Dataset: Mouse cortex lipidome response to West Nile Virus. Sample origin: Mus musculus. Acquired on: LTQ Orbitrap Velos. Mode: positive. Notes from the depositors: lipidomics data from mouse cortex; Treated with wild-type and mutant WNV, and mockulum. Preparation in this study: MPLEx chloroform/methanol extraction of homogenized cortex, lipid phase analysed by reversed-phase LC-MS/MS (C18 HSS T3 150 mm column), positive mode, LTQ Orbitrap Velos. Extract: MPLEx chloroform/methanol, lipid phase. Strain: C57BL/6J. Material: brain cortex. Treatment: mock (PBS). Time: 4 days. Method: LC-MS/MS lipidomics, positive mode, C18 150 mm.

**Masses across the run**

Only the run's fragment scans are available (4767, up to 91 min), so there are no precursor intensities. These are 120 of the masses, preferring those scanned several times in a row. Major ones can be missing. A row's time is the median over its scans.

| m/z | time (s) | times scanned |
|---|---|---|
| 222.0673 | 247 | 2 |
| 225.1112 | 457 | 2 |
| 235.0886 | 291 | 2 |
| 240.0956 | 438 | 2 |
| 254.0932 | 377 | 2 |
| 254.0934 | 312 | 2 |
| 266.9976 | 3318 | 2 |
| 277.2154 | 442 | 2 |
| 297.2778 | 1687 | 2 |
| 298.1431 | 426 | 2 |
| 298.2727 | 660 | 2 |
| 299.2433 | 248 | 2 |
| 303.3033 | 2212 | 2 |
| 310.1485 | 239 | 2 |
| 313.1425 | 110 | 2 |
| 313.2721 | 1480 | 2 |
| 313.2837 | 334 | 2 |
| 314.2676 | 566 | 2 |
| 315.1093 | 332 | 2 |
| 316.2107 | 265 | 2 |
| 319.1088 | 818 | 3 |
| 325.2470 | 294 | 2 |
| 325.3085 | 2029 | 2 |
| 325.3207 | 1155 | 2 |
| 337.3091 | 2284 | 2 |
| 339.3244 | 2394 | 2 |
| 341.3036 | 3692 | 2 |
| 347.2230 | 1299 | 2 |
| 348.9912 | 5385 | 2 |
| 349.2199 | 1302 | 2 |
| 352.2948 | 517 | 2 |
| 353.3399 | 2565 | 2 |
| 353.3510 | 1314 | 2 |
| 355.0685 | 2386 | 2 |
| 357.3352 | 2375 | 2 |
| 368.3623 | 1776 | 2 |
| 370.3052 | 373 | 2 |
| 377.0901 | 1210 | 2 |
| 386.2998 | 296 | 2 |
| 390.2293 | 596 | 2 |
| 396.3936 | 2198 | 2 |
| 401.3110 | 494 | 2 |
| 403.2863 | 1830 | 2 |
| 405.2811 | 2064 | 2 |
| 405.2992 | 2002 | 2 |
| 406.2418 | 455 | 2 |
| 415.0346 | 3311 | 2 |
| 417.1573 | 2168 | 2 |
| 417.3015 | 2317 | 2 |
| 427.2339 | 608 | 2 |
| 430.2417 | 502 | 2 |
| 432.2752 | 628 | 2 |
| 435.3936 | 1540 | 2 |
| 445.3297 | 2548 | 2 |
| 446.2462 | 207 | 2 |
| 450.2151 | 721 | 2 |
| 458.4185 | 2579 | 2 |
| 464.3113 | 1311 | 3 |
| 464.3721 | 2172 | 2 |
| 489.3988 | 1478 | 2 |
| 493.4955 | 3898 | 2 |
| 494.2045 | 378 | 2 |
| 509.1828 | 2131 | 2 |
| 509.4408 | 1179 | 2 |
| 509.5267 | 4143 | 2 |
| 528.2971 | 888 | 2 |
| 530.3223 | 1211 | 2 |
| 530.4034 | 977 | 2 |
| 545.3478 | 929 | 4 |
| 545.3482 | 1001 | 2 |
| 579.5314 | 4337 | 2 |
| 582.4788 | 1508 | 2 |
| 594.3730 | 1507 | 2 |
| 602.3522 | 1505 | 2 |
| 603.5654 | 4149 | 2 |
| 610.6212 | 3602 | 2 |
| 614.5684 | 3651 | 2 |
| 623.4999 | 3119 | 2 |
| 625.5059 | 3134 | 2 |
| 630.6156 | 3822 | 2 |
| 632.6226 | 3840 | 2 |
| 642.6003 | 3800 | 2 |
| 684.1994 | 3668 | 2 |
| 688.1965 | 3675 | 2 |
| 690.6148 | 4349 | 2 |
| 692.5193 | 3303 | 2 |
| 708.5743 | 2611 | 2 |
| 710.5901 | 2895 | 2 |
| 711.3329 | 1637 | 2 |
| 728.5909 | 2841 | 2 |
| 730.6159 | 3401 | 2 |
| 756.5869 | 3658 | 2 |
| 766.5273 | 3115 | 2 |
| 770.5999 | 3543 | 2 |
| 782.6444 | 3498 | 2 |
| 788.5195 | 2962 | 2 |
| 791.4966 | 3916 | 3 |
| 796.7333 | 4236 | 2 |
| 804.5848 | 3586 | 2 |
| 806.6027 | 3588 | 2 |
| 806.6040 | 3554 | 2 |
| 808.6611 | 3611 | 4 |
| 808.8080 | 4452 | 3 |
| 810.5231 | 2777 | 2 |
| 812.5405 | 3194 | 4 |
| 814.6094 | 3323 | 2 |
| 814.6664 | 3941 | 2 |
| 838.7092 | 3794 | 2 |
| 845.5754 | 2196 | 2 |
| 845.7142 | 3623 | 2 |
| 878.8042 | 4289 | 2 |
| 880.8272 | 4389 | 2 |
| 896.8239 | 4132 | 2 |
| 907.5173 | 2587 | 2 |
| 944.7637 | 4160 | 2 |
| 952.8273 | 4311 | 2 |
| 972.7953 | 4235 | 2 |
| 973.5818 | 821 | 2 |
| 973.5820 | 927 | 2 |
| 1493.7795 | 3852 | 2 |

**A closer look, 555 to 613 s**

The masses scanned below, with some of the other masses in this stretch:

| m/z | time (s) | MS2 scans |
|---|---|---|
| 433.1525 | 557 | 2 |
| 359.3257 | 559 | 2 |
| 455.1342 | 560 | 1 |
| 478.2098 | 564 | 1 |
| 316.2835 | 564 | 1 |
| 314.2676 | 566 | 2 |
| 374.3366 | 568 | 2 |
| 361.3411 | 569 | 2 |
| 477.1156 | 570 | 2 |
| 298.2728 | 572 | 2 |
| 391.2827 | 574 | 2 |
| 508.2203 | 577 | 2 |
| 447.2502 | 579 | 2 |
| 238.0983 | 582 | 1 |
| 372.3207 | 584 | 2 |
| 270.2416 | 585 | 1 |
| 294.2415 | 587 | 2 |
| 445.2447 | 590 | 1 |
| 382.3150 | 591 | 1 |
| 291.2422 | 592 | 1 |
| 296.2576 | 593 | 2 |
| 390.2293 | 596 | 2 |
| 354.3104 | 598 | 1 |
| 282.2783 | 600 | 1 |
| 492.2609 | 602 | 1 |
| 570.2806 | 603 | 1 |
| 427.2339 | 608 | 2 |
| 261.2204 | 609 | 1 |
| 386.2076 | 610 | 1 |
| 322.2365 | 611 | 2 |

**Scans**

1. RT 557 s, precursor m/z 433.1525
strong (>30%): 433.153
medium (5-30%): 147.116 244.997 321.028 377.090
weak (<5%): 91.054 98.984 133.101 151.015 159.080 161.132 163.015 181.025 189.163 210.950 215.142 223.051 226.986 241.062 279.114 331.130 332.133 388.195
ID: Losses from the precursor: C4H8 to 377.090. Low-mass fragments fit 161.132 C12H17+, 147.116 C11H15+. Tentative formulas, best first: C24H27NaO4P+ 0.12. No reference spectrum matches.

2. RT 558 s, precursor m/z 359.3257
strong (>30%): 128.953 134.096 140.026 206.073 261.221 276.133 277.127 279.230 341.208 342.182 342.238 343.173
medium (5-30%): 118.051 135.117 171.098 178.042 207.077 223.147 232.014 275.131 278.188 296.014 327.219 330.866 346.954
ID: Ion formula probably C20H43N2O3+. This scan alone may not settle the call. Much of the strong signal is not assigned to this ion.

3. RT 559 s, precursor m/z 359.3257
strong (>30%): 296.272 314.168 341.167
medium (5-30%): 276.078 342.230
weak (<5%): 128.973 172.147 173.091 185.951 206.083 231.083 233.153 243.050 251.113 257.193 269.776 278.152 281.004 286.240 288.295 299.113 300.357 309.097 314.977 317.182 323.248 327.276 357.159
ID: Ion formula probably C20H43N2O3+. This scan alone may not settle the call. Much of the strong signal is not assigned to this ion.

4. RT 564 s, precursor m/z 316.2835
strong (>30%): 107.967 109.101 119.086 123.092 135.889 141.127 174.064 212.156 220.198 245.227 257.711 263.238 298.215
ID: Fragment formulas: 245.227 C18H29+, 141.127 C9H17O+, 119.086 C9H11+, 109.101 C8H13+. Ion formula probably C18H38NO3+.

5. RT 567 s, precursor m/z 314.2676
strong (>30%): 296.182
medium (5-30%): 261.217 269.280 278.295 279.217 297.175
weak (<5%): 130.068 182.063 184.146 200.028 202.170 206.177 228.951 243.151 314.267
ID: Ion formula probably C18H36NO3+. Much of the strong signal is not assigned to this ion.

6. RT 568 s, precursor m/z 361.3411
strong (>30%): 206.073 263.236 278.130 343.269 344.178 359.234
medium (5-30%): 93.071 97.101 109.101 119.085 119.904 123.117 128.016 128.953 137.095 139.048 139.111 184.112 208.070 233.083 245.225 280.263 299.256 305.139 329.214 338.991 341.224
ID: Low-mass fragments fit 139.111 C9H15O+, 123.117 C9H15+, 119.085 C9H11+, 109.101 C8H13+, 97.101 C7H13+. Formula: undetermined. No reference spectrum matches.

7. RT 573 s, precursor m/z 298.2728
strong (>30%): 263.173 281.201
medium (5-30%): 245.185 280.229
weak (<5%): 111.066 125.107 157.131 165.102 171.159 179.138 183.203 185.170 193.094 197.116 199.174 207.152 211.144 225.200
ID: Ion formula probably C18H36NO2+. Much of the strong signal is not assigned to this ion.

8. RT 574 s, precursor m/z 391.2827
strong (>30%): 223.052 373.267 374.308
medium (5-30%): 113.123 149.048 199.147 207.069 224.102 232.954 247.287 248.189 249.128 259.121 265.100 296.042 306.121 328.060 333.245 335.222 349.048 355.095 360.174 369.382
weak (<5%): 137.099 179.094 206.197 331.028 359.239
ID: Losses from the precursor: C4H8 to 335.222. Assigned ions: 335.222 C20H31O4+, 199.147 C15H19+. Ion formula probably C24H39O4+. Much of the strong signal is not assigned to this ion.

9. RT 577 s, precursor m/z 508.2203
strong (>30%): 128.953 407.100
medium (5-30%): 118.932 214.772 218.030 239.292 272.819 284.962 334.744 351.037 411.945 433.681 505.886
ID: Tentative formulas, best first: C22H40NO8P2+ 0.09. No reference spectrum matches.

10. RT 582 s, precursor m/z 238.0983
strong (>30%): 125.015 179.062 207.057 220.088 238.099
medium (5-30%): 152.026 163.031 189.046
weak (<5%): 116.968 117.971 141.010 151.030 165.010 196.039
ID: The precursor loses H2O (water) to 220.088, CH5N (methylamine) to 207.057. Diagnostic: 125.015 chlorobenzyl. Level 2: Ketamine | C13H16ClNO | [M+H]+ | CNC1(c2ccccc2Cl)CCCCC1=O No standard was run, so an isomer is possible. Class: Benzene and substituted derivatives.

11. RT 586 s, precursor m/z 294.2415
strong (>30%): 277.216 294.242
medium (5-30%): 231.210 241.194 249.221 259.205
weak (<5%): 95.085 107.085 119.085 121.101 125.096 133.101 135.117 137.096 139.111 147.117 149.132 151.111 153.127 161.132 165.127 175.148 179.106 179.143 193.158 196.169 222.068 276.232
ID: Assigned ions: 277.216 C18H29O2+, 259.205 C18H27O+, 249.221 C17H29O+, 231.210 C17H27+. Ion formula C18H32NO2+; adduct and structure open. Confidence 1.00.

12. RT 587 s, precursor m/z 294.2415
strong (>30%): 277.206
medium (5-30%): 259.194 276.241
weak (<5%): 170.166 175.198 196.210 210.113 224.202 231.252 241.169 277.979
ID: Ion formula C18H32NO2+; adduct and structure open. This scan alone may not settle the call.

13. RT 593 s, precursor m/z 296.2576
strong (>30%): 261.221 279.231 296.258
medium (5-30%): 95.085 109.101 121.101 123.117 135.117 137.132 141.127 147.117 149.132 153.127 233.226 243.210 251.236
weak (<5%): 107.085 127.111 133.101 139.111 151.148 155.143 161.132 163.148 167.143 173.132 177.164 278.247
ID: Fragment formulas: 279.231 C18H31O2+, 261.221 C18H29O+, 243.210 C18H27+, 233.226 C17H29+, 121.101 C9H13+, 95.085 C7H11+. Ion formula C18H34NO2+; adduct and structure open. Confidence 0.98.

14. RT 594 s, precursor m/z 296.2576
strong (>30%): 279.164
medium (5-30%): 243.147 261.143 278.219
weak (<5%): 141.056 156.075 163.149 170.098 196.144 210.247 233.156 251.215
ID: Ion formula C18H34NO2+; adduct and structure open. This scan alone may not settle the call. Much of the strong signal is not assigned to this ion.

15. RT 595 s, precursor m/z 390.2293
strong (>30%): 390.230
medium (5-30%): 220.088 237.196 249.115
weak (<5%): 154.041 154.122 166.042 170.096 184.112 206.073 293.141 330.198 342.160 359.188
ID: Losses from the precursor: CH5N to 359.188. Tentative formulas, best first: C22H33ClN3O+ 0.22. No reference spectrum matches.

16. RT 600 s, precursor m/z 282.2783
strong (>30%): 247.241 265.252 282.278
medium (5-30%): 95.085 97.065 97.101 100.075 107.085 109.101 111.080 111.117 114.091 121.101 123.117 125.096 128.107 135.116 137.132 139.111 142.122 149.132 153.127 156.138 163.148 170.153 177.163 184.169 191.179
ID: Losses from the precursor: NH3 to 265.252, H2O + NH3 to 247.241. Assigned product ions: 265.252 C18H33O+, 247.241 C18H31+, 149.132 C11H17+, 135.116 C10H15+, 114.091 C6H12NO+, 97.101 C7H13+. A weak lead: FA 18:1 amide, C18H35NO, [M+H]+. Confidence 0.53.

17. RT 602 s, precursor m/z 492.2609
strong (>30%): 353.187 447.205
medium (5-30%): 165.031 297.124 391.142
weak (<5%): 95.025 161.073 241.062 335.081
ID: Losses from the precursor: C2H7N to 447.205. Tentative formulas, best first: C23H44NO6P2+ 0.46. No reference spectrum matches.

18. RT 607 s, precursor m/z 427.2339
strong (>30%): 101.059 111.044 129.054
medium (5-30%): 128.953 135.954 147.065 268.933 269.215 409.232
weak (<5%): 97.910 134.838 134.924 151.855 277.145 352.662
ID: Low-mass fragments fit 111.044 C6H7O2+, 101.059 C5H9O2+. Tentative formulas, best first: C19H39O8S+ 0.14. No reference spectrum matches.

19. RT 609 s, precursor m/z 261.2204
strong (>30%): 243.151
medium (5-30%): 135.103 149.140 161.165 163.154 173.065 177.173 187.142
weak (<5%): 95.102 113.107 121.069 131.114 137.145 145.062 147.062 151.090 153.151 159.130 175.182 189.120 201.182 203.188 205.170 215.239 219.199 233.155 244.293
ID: Ion formula C18H29O+; adduct and structure open. This scan alone may not settle the call. Much of the strong signal is not assigned to this ion.

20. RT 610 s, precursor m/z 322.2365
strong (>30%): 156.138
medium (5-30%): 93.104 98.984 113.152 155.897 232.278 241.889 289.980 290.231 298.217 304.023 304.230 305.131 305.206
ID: Ion C19H32NO3+, likely [M+H]+ of C19H31NO3; structure open. This scan alone may not settle the call. Confidence 0.71.

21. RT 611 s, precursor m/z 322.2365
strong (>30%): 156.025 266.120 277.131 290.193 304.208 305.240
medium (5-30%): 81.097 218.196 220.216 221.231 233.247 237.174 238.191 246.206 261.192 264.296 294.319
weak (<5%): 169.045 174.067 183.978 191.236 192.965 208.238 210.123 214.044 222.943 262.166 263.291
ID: Ion formula probably C19H32NO3+. Much of the strong signal is not assigned to this ion.

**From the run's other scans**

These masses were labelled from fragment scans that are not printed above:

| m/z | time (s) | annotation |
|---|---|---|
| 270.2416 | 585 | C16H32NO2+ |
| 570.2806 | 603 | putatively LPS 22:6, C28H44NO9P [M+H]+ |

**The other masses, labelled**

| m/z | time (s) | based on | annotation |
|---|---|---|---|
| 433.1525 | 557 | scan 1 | unassigned |
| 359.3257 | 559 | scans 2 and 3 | tentatively C20H43N2O3+ (the spectrum may be mixed) |
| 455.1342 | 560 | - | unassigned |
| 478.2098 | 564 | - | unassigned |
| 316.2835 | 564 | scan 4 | tentatively C18H38NO3+ |
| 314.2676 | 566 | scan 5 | tentatively C18H36NO3+ (the spectrum may be mixed) |
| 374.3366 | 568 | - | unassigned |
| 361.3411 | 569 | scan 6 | unassigned |
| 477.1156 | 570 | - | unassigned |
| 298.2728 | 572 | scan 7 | tentatively C18H36NO2+ (the spectrum may be mixed) |
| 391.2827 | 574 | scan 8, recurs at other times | tentatively C24H39O4+ (the spectrum may be mixed) (perhaps background, or a peak's tail) |
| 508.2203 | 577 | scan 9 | unassigned |
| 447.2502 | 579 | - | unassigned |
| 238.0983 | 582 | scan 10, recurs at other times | putatively Ketamine, C13H16ClNO [M+H]+ (perhaps background, or a peak's tail) |
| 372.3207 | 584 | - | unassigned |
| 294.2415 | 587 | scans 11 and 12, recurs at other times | C18H32NO2+ (perhaps background, or a peak's tail) |
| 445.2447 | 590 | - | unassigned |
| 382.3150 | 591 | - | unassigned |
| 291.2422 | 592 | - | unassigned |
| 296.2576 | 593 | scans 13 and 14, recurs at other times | C18H34NO2+ (perhaps background, or a peak's tail) |
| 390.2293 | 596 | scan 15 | unassigned |
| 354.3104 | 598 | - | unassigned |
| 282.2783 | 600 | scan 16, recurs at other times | tentatively FA 18:1 amide, C18H35NO [M+H]+, usually a lab contaminant (perhaps background, or a peak's tail) |
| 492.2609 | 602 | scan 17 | unassigned |
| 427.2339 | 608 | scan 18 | unassigned |
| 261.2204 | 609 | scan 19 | probably C18H29O+ (the spectrum may be mixed) |
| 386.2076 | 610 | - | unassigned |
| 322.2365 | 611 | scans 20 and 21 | probably C19H31NO3 [M+H]+ |